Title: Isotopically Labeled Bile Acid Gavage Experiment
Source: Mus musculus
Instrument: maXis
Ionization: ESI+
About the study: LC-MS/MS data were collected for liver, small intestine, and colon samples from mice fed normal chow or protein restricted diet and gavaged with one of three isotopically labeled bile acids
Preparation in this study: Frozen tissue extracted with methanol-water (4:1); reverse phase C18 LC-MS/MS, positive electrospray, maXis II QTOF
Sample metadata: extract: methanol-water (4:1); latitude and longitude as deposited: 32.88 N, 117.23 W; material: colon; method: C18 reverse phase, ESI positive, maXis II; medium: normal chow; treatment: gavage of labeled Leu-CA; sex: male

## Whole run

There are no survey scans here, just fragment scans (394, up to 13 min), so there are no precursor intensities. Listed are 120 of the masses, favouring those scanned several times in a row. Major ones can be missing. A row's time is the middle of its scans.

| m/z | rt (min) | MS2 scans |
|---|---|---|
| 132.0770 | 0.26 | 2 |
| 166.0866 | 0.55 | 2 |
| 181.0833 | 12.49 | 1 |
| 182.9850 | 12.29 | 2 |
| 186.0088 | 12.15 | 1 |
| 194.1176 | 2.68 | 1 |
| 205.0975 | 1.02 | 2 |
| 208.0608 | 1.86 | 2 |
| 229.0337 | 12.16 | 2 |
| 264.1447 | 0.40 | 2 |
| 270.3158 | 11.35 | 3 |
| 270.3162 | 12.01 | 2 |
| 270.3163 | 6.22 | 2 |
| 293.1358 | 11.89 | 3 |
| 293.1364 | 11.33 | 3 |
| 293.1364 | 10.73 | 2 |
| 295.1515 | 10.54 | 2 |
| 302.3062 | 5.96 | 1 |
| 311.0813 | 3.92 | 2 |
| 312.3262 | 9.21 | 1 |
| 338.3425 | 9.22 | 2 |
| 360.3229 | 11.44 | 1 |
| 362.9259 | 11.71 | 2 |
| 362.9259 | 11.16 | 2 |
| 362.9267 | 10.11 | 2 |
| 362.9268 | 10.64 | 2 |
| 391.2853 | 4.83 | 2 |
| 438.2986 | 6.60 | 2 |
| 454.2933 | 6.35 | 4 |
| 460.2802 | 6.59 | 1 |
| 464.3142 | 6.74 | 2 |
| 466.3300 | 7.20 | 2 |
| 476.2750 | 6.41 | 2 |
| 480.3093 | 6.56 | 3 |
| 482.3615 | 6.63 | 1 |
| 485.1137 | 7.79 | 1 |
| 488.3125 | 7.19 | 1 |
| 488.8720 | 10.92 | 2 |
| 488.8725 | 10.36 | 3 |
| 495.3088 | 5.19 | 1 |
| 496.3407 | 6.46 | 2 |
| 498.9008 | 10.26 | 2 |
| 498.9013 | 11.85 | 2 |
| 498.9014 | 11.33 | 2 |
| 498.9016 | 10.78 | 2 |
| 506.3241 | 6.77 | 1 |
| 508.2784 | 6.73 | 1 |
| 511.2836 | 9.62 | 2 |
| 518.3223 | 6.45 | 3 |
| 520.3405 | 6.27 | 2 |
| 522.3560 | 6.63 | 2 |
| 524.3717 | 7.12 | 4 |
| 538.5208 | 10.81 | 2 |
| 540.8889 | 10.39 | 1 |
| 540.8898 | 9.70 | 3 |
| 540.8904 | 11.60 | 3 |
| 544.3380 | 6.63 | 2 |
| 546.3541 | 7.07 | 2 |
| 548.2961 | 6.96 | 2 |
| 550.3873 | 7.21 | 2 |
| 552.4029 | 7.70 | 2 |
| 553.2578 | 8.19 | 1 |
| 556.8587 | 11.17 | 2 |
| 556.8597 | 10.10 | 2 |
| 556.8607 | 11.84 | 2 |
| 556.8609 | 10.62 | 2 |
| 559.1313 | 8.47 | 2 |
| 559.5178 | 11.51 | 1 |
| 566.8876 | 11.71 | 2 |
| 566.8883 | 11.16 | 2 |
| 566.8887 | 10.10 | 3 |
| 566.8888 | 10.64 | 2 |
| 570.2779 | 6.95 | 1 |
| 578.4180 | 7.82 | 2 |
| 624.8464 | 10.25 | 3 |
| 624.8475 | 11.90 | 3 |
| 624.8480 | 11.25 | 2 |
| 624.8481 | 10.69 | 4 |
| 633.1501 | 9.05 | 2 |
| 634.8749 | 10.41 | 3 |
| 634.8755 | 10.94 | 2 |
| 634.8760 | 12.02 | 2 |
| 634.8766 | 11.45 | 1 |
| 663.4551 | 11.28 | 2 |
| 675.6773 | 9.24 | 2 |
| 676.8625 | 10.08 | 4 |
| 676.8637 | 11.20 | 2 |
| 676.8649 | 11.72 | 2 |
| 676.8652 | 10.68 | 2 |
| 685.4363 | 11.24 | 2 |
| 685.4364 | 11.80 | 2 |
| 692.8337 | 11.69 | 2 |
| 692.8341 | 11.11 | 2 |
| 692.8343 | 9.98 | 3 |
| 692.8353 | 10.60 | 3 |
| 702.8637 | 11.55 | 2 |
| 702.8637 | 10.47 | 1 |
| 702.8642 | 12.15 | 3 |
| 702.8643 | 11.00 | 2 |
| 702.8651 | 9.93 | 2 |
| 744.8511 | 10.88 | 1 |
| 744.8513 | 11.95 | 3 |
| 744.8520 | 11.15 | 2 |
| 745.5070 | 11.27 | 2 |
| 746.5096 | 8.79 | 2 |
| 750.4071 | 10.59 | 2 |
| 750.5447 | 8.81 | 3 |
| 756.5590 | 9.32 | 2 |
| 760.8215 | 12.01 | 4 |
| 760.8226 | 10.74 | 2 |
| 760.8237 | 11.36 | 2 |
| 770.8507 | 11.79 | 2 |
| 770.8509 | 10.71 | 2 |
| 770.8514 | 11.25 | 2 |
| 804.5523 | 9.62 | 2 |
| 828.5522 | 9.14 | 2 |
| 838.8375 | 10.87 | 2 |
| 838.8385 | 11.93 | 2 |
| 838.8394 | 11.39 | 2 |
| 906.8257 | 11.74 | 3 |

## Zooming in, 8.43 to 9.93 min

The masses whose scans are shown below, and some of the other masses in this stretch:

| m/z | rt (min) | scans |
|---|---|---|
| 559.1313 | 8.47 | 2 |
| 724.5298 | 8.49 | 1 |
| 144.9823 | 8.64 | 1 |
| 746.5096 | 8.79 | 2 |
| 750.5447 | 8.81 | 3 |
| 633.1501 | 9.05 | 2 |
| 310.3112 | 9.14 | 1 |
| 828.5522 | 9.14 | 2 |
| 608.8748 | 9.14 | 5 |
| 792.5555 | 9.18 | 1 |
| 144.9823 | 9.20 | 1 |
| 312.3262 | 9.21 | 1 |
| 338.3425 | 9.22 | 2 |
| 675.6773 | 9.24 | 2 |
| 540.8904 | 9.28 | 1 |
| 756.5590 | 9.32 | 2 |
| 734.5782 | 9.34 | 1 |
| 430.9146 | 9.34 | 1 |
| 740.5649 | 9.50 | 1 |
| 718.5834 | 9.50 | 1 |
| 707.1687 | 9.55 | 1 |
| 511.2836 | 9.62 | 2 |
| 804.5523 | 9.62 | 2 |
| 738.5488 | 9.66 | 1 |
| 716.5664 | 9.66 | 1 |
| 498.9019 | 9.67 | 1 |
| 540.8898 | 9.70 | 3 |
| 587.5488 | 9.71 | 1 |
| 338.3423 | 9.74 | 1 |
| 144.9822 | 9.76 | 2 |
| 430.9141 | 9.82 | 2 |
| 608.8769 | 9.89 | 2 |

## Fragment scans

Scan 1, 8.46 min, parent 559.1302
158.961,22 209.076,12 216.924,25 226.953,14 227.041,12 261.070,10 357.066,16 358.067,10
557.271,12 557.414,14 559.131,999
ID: Best ion formula, uncertain: C25H27N4O7S2+. A better scan would help confirm this.

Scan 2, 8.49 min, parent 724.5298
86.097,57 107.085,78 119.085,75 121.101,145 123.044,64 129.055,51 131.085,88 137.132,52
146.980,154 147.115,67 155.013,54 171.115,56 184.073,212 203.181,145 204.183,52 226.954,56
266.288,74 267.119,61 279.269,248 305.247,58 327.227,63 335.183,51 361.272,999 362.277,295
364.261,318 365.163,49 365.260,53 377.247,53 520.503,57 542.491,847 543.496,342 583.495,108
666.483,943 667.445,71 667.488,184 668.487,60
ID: Fragment formulas: 364.261 C18H39NO4P+, 279.269 C19H35O+. The ion is C41H75NO7P+.

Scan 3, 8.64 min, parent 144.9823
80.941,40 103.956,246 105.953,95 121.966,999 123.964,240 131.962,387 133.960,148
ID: Likely inorganic or metal-containing ion.

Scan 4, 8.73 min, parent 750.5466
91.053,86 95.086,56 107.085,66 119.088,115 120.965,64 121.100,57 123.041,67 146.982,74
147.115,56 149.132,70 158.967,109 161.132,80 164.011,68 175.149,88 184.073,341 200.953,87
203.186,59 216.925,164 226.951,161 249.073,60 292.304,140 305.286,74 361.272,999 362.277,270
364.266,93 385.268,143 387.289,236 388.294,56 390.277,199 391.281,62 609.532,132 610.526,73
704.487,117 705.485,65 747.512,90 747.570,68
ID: Best ion formula, uncertain: C43H77NO7P+. A better scan would help confirm this.

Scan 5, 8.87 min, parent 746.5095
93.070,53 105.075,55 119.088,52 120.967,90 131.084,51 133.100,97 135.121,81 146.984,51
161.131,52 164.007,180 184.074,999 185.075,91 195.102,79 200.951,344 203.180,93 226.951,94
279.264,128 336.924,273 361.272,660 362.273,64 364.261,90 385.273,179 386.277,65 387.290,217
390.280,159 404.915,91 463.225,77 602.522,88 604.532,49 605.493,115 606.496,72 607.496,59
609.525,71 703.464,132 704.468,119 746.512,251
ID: Assigned ions: 390.280 C27H36NO+, 387.290 C25H39O3+, 385.273 C25H37O3+, 361.272 C21H38NaO3+, 203.180 C15H23+, 133.100 C10H13+. Best ion formula, uncertain: C41H74NNaO7P+.

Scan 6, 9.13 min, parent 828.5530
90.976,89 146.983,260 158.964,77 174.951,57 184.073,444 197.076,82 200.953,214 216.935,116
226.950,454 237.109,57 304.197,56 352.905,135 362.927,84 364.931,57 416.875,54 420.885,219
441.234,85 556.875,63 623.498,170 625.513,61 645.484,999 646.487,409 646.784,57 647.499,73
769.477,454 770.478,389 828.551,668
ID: Probably PC O-38:7;O, C46H80NO8P, as [M+Na]+.

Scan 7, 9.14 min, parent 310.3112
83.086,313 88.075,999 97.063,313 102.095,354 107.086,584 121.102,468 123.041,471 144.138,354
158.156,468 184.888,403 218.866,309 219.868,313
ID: Best ion formula, uncertain: C20H40NO+. A better scan would help confirm this.

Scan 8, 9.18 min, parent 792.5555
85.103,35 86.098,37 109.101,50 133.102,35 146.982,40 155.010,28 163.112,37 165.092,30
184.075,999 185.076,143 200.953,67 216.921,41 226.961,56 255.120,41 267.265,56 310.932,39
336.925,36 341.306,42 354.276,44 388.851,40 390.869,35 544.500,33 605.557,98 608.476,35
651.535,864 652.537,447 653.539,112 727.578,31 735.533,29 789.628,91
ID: The ion is C45H79NO8P+. A better scan would help confirm this.

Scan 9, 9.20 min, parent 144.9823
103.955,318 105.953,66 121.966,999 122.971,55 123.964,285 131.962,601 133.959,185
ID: Likely inorganic or metal-containing ion.

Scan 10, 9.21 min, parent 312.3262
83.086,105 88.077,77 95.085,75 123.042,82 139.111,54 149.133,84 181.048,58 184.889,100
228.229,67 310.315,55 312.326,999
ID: Best ion formula, uncertain: C20H42NO+.

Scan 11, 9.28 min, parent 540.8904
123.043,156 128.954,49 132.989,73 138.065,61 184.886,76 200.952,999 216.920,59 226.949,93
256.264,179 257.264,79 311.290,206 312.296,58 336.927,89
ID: Likely inorganic or metal-containing ion.

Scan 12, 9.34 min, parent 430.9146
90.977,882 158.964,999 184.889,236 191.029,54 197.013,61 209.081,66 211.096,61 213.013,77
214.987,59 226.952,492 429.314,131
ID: Likely salt cluster ion.

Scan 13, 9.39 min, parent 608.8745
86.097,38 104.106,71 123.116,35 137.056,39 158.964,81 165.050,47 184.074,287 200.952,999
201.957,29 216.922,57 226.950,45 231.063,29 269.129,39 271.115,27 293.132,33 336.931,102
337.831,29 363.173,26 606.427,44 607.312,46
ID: Likely inorganic or metal-containing ion.

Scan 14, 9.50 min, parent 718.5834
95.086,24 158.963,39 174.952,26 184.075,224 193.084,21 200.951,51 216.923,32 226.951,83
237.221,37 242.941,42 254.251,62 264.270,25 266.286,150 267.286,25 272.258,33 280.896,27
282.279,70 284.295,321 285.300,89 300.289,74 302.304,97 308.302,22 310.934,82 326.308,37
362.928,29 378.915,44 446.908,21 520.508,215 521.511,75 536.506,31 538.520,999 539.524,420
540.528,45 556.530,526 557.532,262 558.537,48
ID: Mass differences fit C6H10O5 to 556.530, C6H12O6 to 538.520. Fragments: 556.530 C34H70NO4+, 538.520 C34H68NO3+, 520.508 C34H66NO2+, 284.295 C18H38NO+. Probably HexCer 34:0;O3, C40H79NO9, as [M+H]+.

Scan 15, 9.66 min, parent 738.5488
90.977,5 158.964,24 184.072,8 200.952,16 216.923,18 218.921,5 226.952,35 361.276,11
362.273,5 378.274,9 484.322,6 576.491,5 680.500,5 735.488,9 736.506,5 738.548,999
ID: Best ion formula, uncertain: C40H77NNaO9+. Another ion of the same compound would help confirm this.

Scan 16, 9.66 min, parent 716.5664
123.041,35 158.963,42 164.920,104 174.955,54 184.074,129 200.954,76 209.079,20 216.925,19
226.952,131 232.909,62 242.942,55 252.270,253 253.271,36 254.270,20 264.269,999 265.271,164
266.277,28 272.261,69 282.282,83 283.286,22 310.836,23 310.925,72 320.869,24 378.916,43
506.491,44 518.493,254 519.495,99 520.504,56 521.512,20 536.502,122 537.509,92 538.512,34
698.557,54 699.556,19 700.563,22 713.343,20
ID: Mass differences fit C6H12O6 to 536.502. Probably HexCer 34:1;O3, C40H77NO9, as [M+H]+. A better scan would help confirm this.

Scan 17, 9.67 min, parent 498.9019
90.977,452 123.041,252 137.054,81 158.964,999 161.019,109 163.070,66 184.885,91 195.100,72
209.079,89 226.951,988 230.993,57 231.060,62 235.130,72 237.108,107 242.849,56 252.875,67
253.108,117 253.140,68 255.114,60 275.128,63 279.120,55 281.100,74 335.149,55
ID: Likely salt cluster ion.

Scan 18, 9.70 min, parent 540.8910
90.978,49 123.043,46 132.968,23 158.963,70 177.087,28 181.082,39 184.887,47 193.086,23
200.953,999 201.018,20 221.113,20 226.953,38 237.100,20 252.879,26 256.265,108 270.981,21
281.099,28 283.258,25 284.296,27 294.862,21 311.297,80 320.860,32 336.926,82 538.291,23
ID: Likely inorganic or metal-containing ion.

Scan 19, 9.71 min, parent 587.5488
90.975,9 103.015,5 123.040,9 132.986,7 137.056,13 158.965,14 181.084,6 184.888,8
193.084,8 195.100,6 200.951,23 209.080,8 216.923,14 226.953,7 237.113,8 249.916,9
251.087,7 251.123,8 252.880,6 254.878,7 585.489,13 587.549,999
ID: Likely inorganic or metal-containing ion. A better scan would help confirm this.

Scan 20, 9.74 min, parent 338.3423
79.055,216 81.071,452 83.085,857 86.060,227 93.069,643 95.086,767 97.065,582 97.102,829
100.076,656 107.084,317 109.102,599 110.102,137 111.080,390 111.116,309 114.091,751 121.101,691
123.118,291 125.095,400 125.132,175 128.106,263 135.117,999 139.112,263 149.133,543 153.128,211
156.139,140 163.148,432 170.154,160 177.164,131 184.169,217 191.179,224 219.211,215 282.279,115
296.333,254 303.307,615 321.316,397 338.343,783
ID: Mass differences fit NH3 to 321.316, C2H2O to 296.333, C4H8 to 282.279. Likely formula C22H43NO ([M+H]+, ion C22H44NO+). Likely class: Fatty Acyls.

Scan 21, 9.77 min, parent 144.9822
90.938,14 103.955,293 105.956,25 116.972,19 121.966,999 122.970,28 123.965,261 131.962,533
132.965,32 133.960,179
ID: Likely inorganic or metal-containing ion.

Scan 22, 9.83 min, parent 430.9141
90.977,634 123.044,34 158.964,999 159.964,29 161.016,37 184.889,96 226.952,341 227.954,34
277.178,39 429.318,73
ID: Likely salt cluster ion.

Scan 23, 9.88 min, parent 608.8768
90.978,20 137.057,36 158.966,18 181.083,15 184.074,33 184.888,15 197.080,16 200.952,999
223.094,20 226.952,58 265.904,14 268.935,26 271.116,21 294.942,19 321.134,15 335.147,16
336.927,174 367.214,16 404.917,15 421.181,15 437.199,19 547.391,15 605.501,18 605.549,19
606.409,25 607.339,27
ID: Likely inorganic or metal-containing ion.

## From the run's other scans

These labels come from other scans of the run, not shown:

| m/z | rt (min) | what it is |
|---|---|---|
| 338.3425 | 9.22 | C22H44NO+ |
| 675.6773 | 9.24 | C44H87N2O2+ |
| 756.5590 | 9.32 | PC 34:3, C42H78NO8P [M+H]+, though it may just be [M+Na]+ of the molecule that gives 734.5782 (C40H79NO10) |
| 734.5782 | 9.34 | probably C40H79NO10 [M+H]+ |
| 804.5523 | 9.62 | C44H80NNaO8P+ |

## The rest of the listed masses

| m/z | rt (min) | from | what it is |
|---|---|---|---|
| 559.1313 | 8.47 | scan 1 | tentatively C25H27N4O7S2+ |
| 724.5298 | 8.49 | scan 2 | probably C41H75NO7P+ |
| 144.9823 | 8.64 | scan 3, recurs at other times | probably an inorganic or metal-containing ion (perhaps background, or a peak's tail) |
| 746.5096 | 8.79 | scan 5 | tentatively C41H74NNaO7P+ |
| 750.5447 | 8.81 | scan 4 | tentatively C43H77NO7P+ |
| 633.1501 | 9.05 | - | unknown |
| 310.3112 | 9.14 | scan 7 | tentatively C20H40NO+ |
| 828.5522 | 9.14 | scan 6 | likely PC O-38:7;O, C46H80NO8P [M+Na]+ |
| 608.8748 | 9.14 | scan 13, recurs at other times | probably an inorganic or metal-containing ion (perhaps background, or a peak's tail) |
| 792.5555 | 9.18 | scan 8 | probably C45H79NO8P+ |
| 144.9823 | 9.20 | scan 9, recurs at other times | probably an inorganic or metal-containing ion (perhaps background, or a peak's tail) |
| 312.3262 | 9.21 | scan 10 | tentatively C20H42NO+ |
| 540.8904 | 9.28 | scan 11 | probably an inorganic or metal-containing ion |
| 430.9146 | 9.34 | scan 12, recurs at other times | probably a salt cluster ion (perhaps background, or a peak's tail) |
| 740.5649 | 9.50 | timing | probably [M+Na]+ of the molecule that gives 718.5834 (likely HexCer 34:0;O3) |
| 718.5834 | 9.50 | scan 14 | likely HexCer 34:0;O3, C40H79NO9 [M+H]+ |
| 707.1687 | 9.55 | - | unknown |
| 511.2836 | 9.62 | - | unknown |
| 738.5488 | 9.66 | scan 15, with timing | probably [M+Na]+ of the molecule that gives 716.5664 (likely HexCer 34:1;O3) |
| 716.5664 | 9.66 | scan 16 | likely HexCer 34:1;O3, C40H77NO9 [M+H]+ |
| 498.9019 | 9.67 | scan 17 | probably a salt cluster ion |
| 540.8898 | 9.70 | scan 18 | probably an inorganic or metal-containing ion |
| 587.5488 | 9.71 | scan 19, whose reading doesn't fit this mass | unknown |
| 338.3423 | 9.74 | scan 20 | probably C22H43NO [M+H]+ |
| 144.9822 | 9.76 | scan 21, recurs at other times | probably an inorganic or metal-containing ion (perhaps background, or a peak's tail) |
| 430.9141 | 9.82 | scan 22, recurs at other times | probably a salt cluster ion (perhaps background, or a peak's tail) |
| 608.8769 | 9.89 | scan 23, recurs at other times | probably an inorganic or metal-containing ion (perhaps background, or a peak's tail) |

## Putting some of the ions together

- At 9.50 min, 2 masses probably come from one molecule, likely HexCer 34:0;O3 (C40H79NO9): 718.5834 [M+H]+ and 740.5649 [M+Na]+.
- At 9.66 min, 2 masses probably come from one molecule, likely HexCer 34:1;O3 (C40H77NO9): 716.5664 [M+H]+ and 738.5488 [M+Na]+.